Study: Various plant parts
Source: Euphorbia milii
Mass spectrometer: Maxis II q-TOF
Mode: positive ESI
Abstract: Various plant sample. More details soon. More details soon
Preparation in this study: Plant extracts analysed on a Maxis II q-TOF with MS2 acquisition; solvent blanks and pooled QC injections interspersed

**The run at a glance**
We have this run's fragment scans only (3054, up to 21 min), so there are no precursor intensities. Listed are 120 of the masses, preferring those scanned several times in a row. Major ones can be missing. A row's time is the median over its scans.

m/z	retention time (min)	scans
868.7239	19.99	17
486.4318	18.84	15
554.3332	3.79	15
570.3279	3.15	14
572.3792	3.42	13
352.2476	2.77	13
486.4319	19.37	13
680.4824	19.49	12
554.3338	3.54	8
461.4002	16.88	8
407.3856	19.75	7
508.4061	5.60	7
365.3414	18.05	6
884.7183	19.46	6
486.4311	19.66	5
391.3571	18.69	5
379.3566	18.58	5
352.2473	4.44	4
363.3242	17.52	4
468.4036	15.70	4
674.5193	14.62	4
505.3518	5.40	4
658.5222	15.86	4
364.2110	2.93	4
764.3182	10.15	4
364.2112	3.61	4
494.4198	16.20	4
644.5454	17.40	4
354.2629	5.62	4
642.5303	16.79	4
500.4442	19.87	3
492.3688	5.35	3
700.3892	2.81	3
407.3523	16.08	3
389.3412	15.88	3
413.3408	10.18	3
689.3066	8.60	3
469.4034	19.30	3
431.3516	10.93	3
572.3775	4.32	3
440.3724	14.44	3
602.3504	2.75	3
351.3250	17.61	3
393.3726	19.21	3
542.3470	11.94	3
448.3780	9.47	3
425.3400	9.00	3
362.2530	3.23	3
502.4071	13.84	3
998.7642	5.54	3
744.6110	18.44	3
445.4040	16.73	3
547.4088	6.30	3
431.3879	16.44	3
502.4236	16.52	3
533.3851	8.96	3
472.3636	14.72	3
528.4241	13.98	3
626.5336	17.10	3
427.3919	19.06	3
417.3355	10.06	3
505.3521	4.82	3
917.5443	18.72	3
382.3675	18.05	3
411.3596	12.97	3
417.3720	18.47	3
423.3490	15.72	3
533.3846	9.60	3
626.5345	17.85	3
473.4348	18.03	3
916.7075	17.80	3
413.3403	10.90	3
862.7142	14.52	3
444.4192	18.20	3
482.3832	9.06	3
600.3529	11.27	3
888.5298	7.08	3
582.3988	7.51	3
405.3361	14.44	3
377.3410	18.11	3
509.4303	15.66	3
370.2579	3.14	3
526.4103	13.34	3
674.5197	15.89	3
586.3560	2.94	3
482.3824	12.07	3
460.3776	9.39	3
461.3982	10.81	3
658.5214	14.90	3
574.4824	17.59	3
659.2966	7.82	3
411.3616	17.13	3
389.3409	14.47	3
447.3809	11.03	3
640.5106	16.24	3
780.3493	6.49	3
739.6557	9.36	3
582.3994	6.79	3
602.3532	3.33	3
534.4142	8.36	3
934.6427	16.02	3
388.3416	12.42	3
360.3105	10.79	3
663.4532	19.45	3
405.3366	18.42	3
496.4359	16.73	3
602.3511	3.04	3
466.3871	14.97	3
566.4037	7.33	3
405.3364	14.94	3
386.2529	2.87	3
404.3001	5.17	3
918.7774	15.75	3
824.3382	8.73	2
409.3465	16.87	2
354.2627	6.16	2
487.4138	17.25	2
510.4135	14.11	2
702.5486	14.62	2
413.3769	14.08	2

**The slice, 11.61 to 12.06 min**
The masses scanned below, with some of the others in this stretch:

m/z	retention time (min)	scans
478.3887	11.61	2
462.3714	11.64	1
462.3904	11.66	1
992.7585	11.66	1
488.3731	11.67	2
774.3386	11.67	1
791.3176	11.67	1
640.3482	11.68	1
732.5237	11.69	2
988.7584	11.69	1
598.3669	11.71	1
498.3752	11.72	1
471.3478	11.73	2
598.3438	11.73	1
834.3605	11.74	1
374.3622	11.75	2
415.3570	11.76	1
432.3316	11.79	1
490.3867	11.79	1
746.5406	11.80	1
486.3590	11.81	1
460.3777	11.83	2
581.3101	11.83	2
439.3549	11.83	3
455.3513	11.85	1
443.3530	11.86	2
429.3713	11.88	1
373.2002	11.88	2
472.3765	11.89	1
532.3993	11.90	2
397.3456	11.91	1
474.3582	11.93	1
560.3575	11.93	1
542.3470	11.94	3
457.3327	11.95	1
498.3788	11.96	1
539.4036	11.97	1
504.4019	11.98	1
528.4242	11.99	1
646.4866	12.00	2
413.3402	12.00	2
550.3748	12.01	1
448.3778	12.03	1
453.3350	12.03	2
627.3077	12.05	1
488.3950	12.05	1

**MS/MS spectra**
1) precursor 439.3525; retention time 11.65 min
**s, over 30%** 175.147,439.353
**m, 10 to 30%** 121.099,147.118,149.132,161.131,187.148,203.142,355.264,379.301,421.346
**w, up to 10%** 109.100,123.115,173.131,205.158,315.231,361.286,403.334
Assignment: Composition C30H47O2+; not identified further. Confidence 0.96.
Annotated peaks: 109.100 C8H13+; 123.115 C9H15+; 147.118 C11H15+; 173.131 C13H17+; 175.147 C13H19+; 187.148 C14H19+; 203.142 C14H19O+; 205.158 C14H21O+; 315.231 C21H31O2+; 355.264 C24H35O2+ loss of C6H12; 361.286 C27H37+; 379.301 C27H39O+ loss of C3H8O; 403.334 C30H43+ loss of 2 H2O; 421.346 C30H45O+ loss of H2O; 439.353 C30H47O2+ precursor

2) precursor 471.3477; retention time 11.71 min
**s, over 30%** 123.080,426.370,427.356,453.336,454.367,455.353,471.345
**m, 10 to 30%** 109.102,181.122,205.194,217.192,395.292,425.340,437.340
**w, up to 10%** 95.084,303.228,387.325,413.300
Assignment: C30H47O4+; most likely C30H46O4 as [M+H]+. No structure assigned. Confidence 0.79.
Annotated peaks: 95.084 C7H11+; 109.102 C8H13+; 123.080 C8H11O+; 181.122 C11H17O2+; 205.194 C15H25+; 217.192 C16H25+; 303.228 C20H31O2+; 387.325 C26H43O2+ loss of C4H4O2; 395.292 C27H39O2+ loss of C3H8O2; 413.300 C27H41O3+ loss of C3H6O; 425.340 C29H45O2+ loss of CH2O2; 427.356 C29H47O2+ loss of CO2; 453.336 C30H45O3+ loss of H2O; 471.345 C30H47O4+ precursor

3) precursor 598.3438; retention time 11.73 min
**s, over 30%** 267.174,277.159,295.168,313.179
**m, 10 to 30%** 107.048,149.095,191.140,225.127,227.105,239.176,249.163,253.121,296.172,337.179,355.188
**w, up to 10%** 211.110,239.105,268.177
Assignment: C34H48NO8+; most likely C34H44O8 as [M+NH4]+. No structure assigned. Confidence 0.98. Class: Prenol lipids.
Annotated peaks: 107.048 C7H7O+; 149.095 C10H13O+; 191.140 C13H19O+; 211.110 C15H15O+; 225.127 C16H17O+; 227.105 C15H15O2+; 239.105 C16H15O2+; 249.163 C19H21+; 253.121 C17H17O2+; 267.174 C19H23O+; 277.159 C20H21O+; 295.168 C20H23O2+; 313.179 C20H25O3+; 337.179 C22H25O3+; 355.188 C22H27O4+

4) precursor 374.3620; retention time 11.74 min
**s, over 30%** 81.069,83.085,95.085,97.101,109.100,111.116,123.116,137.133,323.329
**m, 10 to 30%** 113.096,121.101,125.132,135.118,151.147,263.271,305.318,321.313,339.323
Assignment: Best ion formula, uncertain: C22H48NO3+. Confidence 0.56.
Annotated peaks: 81.069 C6H9+; 83.085 C6H11+; 95.085 C7H11+; 97.101 C7H13+; 109.100 C8H13+; 111.116 C8H15+; 113.096 C7H13O+; 123.116 C9H15+; 125.132 C9H17+; 135.118 C10H15+; 137.133 C10H17+; 151.147 C11H19+; 263.271 C19H35+; 321.313 C22H41O+ loss of 2 H2O + NH3; 339.323 C22H43O2+ loss of H2O + NH3

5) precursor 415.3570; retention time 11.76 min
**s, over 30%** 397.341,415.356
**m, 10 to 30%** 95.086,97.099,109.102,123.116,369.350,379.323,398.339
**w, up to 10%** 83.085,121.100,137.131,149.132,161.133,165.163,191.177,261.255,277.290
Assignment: Best ion formula, uncertain: C28H47O2+. Confidence 0.85.
Annotated peaks: 83.085 C6H11+; 95.086 C7H11+; 97.099 C7H13+; 109.102 C8H13+; 123.116 C9H15+; 137.131 C10H17+; 165.163 C12H21+; 191.177 C14H23+; 261.255 C19H33+; 277.290 C20H37+; 369.350 C27H45+ loss of CH2O2; 397.341 C28H45O+ loss of H2O; 415.356 C28H47O2+ precursor
Candidates for C28H46O2 [M+H]+, with the chance of each: Cholesterol Formate, CC(C)CCCC(C)C1CCC2C3CC=C4CC(OC=O)CCC4(C)C3CCC12C: 0.16; C=CC(C)(O)CCC(C)C1CCC2C3CC=C4CC(C)(O)CCC4(C)C3CCC12C: 0.09; CC(C)CCCC(C)C1CCC2C3CCC45CC(CCC4(C)C3CCC12C)OC5=O: 0.05; other: 0.70

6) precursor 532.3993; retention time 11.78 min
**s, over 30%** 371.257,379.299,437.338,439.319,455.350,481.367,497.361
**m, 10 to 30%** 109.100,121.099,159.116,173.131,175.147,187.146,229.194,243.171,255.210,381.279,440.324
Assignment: C32H54NO5+; most likely C32H50O5 as [M+NH4]+. No structure assigned. Confidence 0.90.
Annotated peaks: 109.100 C8H13+; 159.116 C12H15+; 173.131 C13H17+; 175.147 C13H19+; 187.146 C14H19+; 229.194 C17H25+; 243.171 C17H23O+; 255.210 C19H27+; 371.257 C24H35O3+; 437.338 C30H45O2+; 439.319 C29H43O3+; 455.350 C30H47O3+ loss of C2H7NO2; 497.361 C32H49O4+ loss of H2O + NH3

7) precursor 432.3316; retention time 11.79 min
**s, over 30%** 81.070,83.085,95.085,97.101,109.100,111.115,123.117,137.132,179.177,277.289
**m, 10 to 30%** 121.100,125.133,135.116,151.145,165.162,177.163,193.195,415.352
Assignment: Best ion formula, uncertain: C23H46NO6+. Confidence 0.77.
Annotated peaks: 81.070 C6H9+; 83.085 C6H11+; 95.085 C7H11+; 97.101 C7H13+; 109.100 C8H13+; 111.115 C8H15+; 123.117 C9H15+; 125.133 C9H17+; 135.116 C10H15+; 137.132 C10H17+; 165.162 C12H21+; 177.163 C13H21+; 179.177 C13H23+; 193.195 C14H25+; 277.289 C20H37+

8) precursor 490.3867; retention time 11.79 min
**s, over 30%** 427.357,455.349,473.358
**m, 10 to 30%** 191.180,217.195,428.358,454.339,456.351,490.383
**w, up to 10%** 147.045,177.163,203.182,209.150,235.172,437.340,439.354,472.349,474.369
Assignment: C30H52NO4+; most likely C30H48O4 as [M+NH4]+. No structure assigned. Confidence 0.95.
Annotated peaks: 147.045 C9H7O2+; 177.163 C13H21+; 191.180 C14H23+; 217.195 C16H25+; 427.357 C29H47O2+ loss of CH5NO2; 437.340 C30H45O2+ loss of 2 H2O + NH3; 455.349 C30H47O3+ loss of H2O + NH3; 473.358 C30H49O4+ loss of NH3; 490.383 C30H52NO4+ precursor

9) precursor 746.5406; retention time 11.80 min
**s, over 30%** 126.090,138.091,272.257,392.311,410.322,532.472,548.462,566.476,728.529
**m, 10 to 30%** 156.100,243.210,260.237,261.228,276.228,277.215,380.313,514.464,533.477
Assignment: Tentatively the lipid HexCer 34:2;O5 (C40H75NO11, [M+H]+). Confidence 0.54.
Annotated peaks: 126.090 C7H12NO+; 138.091 C8H12NO+; 156.100 C8H14NO2+; 243.210 C18H27+; 260.237 C18H30N+; 272.257 C16H34NO2+; 277.215 C18H29O2+; 380.313 C23H42NO3+; 410.322 C24H44NO4+; 532.472 C34H62NO3+; 548.462 C34H62NO4+; 566.476 C34H64NO5+; 728.529 C40H74NO10+ loss of H2O

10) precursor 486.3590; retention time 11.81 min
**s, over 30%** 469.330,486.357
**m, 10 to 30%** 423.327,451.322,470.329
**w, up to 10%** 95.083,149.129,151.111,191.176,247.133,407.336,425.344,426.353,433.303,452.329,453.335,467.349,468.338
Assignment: C30H48NO4+; most likely C30H44O4 as [M+NH4]+. No structure assigned. Confidence 0.92. Class: Prenol lipids.
Annotated peaks: 247.133 C15H19O3+; 423.327 C29H43O2+ loss of CH5NO2; 425.344 C29H45O2+ loss of CH3NO2; 451.322 C30H43O3+ loss of H2O + NH3; 469.330 C30H45O4+ loss of NH3; 470.329 C29H44NO4+ loss of CH4; 486.357 C30H48NO4+ precursor

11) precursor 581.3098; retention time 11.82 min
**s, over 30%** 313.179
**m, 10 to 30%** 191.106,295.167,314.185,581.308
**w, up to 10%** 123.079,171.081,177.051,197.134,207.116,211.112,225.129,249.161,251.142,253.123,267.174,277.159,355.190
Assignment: C34H45O8+; most likely C34H44O8 as [M+H]+. No structure assigned. Confidence 0.72.
Annotated peaks: 191.106 C12H15O2+; 207.116 C16H15+; 225.129 C16H17O+; 249.161 C19H21+; 267.174 C19H23O+; 277.159 C20H21O+; 295.167 C20H23O2+; 313.179 C20H25O3+; 355.190 C22H27O4+; 581.308 C34H45O8+ precursor

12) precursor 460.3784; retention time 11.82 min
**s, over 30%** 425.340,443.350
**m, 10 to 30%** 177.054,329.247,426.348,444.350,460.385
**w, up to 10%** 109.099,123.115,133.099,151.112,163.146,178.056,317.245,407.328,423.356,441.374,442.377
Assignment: Composition C29H50NO3+; not identified further. Confidence 0.96.
Annotated peaks: 109.099 C8H13+; 123.115 C9H15+; 151.112 C10H15O+; 163.146 C12H19+; 177.054 C10H9O3+; 317.245 C21H33O2+; 329.247 C22H33O2+; 407.328 C29H43O+ loss of 2 H2O + NH3; 425.340 C29H45O2+ loss of H2O + NH3; 443.350 C29H47O3+ loss of NH3; 444.350 C28H46NO3+ loss of CH4

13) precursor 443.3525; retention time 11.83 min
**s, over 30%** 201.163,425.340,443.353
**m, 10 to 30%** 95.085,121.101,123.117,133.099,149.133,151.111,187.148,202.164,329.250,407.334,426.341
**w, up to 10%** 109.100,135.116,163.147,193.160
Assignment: Composition C29H47O3+; not identified further. Confidence 1.00.
Annotated peaks: 95.085 C7H11+; 109.100 C8H13+; 123.117 C9H15+; 135.116 C10H15+; 151.111 C10H15O+; 163.147 C12H19+; 187.148 C14H19+; 193.160 C13H21O+; 201.163 C15H21+; 329.250 C22H33O2+; 407.334 C29H43O+ loss of 2 H2O; 425.340 C29H45O2+ loss of H2O; 443.353 C29H47O3+ precursor

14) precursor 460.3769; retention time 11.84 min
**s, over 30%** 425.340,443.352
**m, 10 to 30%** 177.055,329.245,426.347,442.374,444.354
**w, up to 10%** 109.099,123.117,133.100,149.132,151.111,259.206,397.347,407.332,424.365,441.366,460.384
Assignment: C29H50NO3+; most likely C29H46O3 as [M+NH4]+. No structure assigned. Confidence 0.71.
Annotated peaks: 109.099 C8H13+; 123.117 C9H15+; 151.111 C10H15O+; 177.055 C10H9O3+; 259.206 C18H27O+; 329.245 C22H33O2+; 397.347 C28H45O+ loss of CH5NO2; 407.332 C29H43O+ loss of 2 H2O + NH3; 425.340 C29H45O2+ loss of H2O + NH3; 443.352 C29H47O3+ loss of NH3

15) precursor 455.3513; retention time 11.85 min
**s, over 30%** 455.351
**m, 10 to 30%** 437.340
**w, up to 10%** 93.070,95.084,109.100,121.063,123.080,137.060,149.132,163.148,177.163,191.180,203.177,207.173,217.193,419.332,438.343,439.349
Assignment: C30H47O3+; most likely C30H46O3 as [M+H]+. No structure assigned. Confidence 0.78.
Annotated peaks: 93.070 C7H9+; 95.084 C7H11+; 109.100 C8H13+; 121.063 C8H9O+; 123.080 C8H11O+; 137.060 C8H9O2+; 163.148 C12H19+; 177.163 C13H21+; 191.180 C14H23+; 203.177 C15H23+; 207.173 C14H23O+; 217.193 C16H25+; 419.332 C30H43O+ loss of 2 H2O; 437.340 C30H45O2+ loss of H2O; 455.351 C30H47O3+ precursor

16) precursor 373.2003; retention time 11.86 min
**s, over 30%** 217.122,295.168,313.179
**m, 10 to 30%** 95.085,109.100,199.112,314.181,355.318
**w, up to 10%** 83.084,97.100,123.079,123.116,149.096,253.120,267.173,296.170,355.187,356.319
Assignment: Composition C22H29O5+; not identified further. Confidence 1.00.
Annotated peaks: 83.084 C6H11+; 95.085 C7H11+; 97.100 C7H13+; 109.100 C8H13+; 123.079 C8H11O+; 123.116 C9H15+; 149.096 C10H13O+; 199.112 C14H15O+; 217.122 C14H17O2+; 253.120 C17H17O2+; 267.173 C19H23O+; 295.168 C20H23O2+ loss of C2H6O3; 313.179 C20H25O3+ loss of C2H4O2; 355.187 C22H27O4+ loss of H2O

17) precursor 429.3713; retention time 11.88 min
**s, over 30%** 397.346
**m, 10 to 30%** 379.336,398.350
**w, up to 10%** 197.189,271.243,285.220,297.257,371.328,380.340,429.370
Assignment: Composition C29H49O2+; not identified further. Confidence 0.99.
Annotated peaks: 197.189 C13H25O+; 379.336 C28H43+; 397.346 C28H45O+ loss of CH4O; 429.370 C29H49O2+ precursor

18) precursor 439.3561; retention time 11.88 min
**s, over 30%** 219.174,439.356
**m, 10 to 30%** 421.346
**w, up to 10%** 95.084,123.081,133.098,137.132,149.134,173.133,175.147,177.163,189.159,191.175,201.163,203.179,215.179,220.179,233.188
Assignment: C30H47O2+; most likely C30H46O2 as [M+H]+. No structure assigned. Confidence 0.73. Class: Prenol lipids.
Annotated peaks: 123.081 C8H11O+; 175.147 C13H19+; 177.163 C13H21+; 201.163 C15H21+; 219.174 C15H23O+; 233.188 C16H25O+; 421.346 C30H45O+ loss of H2O; 439.356 C30H47O2+ precursor

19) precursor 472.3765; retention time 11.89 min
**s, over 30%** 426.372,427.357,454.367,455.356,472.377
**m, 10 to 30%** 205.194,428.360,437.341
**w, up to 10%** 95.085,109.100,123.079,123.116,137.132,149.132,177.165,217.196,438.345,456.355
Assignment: Composition C30H50NO3+; not identified further. Confidence 1.00.
Annotated peaks: 95.085 C7H11+; 109.100 C8H13+; 123.079 C8H11O+; 177.165 C13H21+; 205.194 C15H25+; 217.196 C16H25+; 426.372 C29H48NO+ loss of CH2O2; 427.357 C29H47O2+ loss of CH3NO; 437.341 C30H45O2+ loss of H2O + NH3; 454.367 C30H48NO2+ loss of H2O; 455.356 C30H47O3+ loss of NH3; 472.377 C30H50NO3+ precursor

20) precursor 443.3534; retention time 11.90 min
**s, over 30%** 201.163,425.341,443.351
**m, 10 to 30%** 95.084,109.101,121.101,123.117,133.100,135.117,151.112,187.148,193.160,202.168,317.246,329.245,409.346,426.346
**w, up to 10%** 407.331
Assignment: Composition C29H47O3+; not identified further. Confidence 1.00.
Annotated peaks: 95.084 C7H11+; 109.101 C8H13+; 123.117 C9H15+; 135.117 C10H15+; 151.112 C10H15O+; 187.148 C14H19+; 193.160 C13H21O+; 201.163 C15H21+; 317.246 C21H33O2+; 329.245 C22H33O2+; 407.331 C29H43O+ loss of 2 H2O; 425.341 C29H45O2+ loss of H2O; 443.351 C29H47O3+ precursor

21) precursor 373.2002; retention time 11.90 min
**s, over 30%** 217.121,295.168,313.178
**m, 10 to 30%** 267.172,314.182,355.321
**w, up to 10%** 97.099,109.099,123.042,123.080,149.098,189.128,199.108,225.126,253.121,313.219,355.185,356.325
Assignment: C22H29O5+; most likely C22H28O5 as [M+H]+. No structure assigned. Confidence 0.81.
Annotated peaks: 123.042 C7H7O2+; 123.080 C8H11O+; 149.098 C10H13O+; 189.128 C13H17O+; 217.121 C14H17O2+; 225.126 C16H17O+; 253.121 C17H17O2+; 267.172 C19H23O+; 295.168 C20H23O2+ loss of C2H6O3; 313.178 C20H25O3+ loss of C2H4O2

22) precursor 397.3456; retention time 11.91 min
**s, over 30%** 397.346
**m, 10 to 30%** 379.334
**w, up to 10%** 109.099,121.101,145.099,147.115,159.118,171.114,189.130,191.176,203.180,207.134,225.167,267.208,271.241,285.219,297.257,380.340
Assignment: Best ion formula, uncertain: C28H45O+. Confidence 0.62. Class: Steroids and steroid derivatives.
Annotated peaks: 145.099 C11H13+; 147.115 C11H15+; 159.118 C12H15+; 203.180 C15H23+; 267.208 C20H27+; 271.241 C20H31+; 285.219 C20H29O+; 297.257 C22H33+; 379.334 C28H43+ loss of H2O; 397.346 C28H45O+ precursor

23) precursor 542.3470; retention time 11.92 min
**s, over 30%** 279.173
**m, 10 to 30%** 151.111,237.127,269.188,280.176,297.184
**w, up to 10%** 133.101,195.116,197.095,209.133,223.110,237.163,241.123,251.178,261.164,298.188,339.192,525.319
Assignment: C32H48NO6+; most likely C32H44O6 as [M+NH4]+. No structure assigned. Confidence 0.99. Class: Prenol lipids.
Annotated peaks: 151.111 C10H15O+; 195.116 C15H15+; 197.095 C14H13O+; 209.133 C16H17+; 237.127 C17H17O+; 251.178 C19H23+; 269.188 C19H25O+; 279.173 C20H23O+; 297.184 C20H25O2+; 525.319 C32H45O6+ loss of NH3

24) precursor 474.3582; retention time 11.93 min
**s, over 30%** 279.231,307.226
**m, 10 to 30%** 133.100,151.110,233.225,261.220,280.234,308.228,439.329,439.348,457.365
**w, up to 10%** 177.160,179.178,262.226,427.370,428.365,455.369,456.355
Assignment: Best ion formula, uncertain: C29H48NO4+. Confidence 0.85.
Annotated peaks: 151.110 C10H15O+; 233.225 C17H29+; 261.220 C18H29O+; 279.231 C18H31O2+; 307.226 C19H31O3+

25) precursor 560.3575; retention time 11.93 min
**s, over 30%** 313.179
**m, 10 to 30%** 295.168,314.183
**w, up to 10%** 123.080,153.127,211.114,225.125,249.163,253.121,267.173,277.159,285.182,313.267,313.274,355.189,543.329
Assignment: Best ion formula, uncertain: C32H50NO7+. Confidence 0.65.
Annotated peaks: 267.173 C19H23O+; 295.168 C20H23O2+; 313.179 C20H25O3+

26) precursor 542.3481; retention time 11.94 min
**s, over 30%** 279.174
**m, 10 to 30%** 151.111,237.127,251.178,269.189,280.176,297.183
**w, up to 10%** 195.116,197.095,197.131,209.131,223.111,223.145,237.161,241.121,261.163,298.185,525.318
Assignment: C32H48NO6+; most likely C32H44O6 as [M+NH4]+. No structure assigned. Confidence 0.99. Class: Prenol lipids.
Annotated peaks: 151.111 C10H15O+; 195.116 C15H15+; 197.095 C14H13O+; 209.131 C16H17+; 223.111 C16H15O+; 237.127 C17H17O+; 251.178 C19H23+; 269.189 C19H25O+; 279.174 C20H23O+; 297.183 C20H25O2+; 525.318 C32H45O6+ loss of NH3

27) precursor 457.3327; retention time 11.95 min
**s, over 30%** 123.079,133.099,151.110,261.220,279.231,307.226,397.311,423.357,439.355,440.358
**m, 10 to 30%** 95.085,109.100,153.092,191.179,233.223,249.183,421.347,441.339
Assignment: Best ion formula, uncertain: C29H45O4+. Another ion of the same compound would help confirm this. Confidence 0.82.
Annotated peaks: 95.085 C7H11+; 109.100 C8H13+; 123.079 C8H11O+; 151.110 C10H15O+; 153.092 C9H13O2+; 191.179 C14H23+; 233.223 C17H29+; 249.183 C16H25O2+; 261.220 C18H29O+; 279.231 C18H31O2+; 307.226 C19H31O3+; 397.311 C27H41O2+ loss of C2H4O2

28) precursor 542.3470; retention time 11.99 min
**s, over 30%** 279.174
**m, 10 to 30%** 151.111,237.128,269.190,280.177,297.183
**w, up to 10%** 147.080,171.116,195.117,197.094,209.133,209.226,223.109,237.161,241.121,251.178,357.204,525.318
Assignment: C32H48NO6+; most likely C32H44O6 as [M+NH4]+. No structure assigned. Confidence 0.99. Class: Prenol lipids.
Annotated peaks: 147.080 C10H11O+; 151.111 C10H15O+; 195.117 C15H15+; 197.094 C14H13O+; 209.133 C16H17+; 237.128 C17H17O+; 251.178 C19H23+; 269.190 C19H25O+; 279.174 C20H23O+; 297.183 C20H25O2+; 525.318 C32H45O6+ loss of NH3

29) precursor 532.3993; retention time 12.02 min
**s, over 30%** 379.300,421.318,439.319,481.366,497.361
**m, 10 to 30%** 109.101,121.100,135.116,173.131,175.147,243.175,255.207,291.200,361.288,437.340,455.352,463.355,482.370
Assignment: Composition C32H54NO5+; not identified further. Confidence 0.91.
Annotated peaks: 109.101 C8H13+; 135.116 C10H15+; 173.131 C13H17+; 175.147 C13H19+; 243.175 C17H23O+; 437.340 C30H45O2+; 439.319 C29H43O3+; 455.352 C30H47O3+ loss of C2H7NO2; 497.361 C32H49O4+ loss of H2O + NH3

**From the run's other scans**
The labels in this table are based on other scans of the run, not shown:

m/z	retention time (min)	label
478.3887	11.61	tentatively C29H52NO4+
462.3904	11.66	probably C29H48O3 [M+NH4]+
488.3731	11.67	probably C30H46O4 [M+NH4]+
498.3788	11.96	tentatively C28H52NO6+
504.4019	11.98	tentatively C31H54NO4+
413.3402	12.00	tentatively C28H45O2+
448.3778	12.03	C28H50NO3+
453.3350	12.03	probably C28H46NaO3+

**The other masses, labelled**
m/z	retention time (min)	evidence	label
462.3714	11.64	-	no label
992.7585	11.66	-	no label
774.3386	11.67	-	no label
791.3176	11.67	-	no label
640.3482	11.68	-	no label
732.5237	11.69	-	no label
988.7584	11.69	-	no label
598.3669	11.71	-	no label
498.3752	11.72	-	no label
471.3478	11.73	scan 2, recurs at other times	probably C30H46O4 [M+H]+ (perhaps background, or a peak's tail)
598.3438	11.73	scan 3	probably C34H44O8 [M+NH4]+
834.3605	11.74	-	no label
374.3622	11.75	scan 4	tentatively C22H48NO3+
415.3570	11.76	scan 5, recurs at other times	tentatively C28H47O2+ (perhaps background, or a peak's tail)
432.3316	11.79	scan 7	tentatively C23H46NO6+
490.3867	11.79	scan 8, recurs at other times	probably C30H48O4 [M+NH4]+ (perhaps background, or a peak's tail)
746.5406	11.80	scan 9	tentatively HexCer 34:2;O5, C40H75NO11 [M+H]+
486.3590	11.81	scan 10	probably C30H44O4 [M+NH4]+
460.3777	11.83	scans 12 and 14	probably C29H46O3 [M+NH4]+
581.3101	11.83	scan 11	probably C34H44O8 [M+H]+
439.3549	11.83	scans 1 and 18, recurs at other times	probably C30H46O2 [M+H]+ (perhaps background, or a peak's tail)
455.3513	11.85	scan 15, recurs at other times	probably C30H46O3 [M+H]+ (perhaps background, or a peak's tail)
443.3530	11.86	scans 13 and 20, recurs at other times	C29H47O3+ (perhaps background, or a peak's tail)
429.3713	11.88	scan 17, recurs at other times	C29H49O2+ (perhaps background, or a peak's tail)
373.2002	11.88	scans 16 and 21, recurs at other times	probably C22H28O5 [M+H]+ (perhaps background, or a peak's tail)
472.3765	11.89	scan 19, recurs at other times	C30H50NO3+ (perhaps background, or a peak's tail)
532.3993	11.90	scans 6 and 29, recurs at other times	probably C32H50O5 [M+NH4]+ (perhaps background, or a peak's tail)
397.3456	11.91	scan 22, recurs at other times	tentatively C28H45O+ (perhaps background, or a peak's tail)
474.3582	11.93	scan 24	tentatively C29H48NO4+
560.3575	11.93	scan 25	tentatively C32H50NO7+
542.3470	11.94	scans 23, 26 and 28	probably C32H44O6 [M+NH4]+
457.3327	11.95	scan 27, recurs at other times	tentatively C29H45O4+ (perhaps background, or a peak's tail)
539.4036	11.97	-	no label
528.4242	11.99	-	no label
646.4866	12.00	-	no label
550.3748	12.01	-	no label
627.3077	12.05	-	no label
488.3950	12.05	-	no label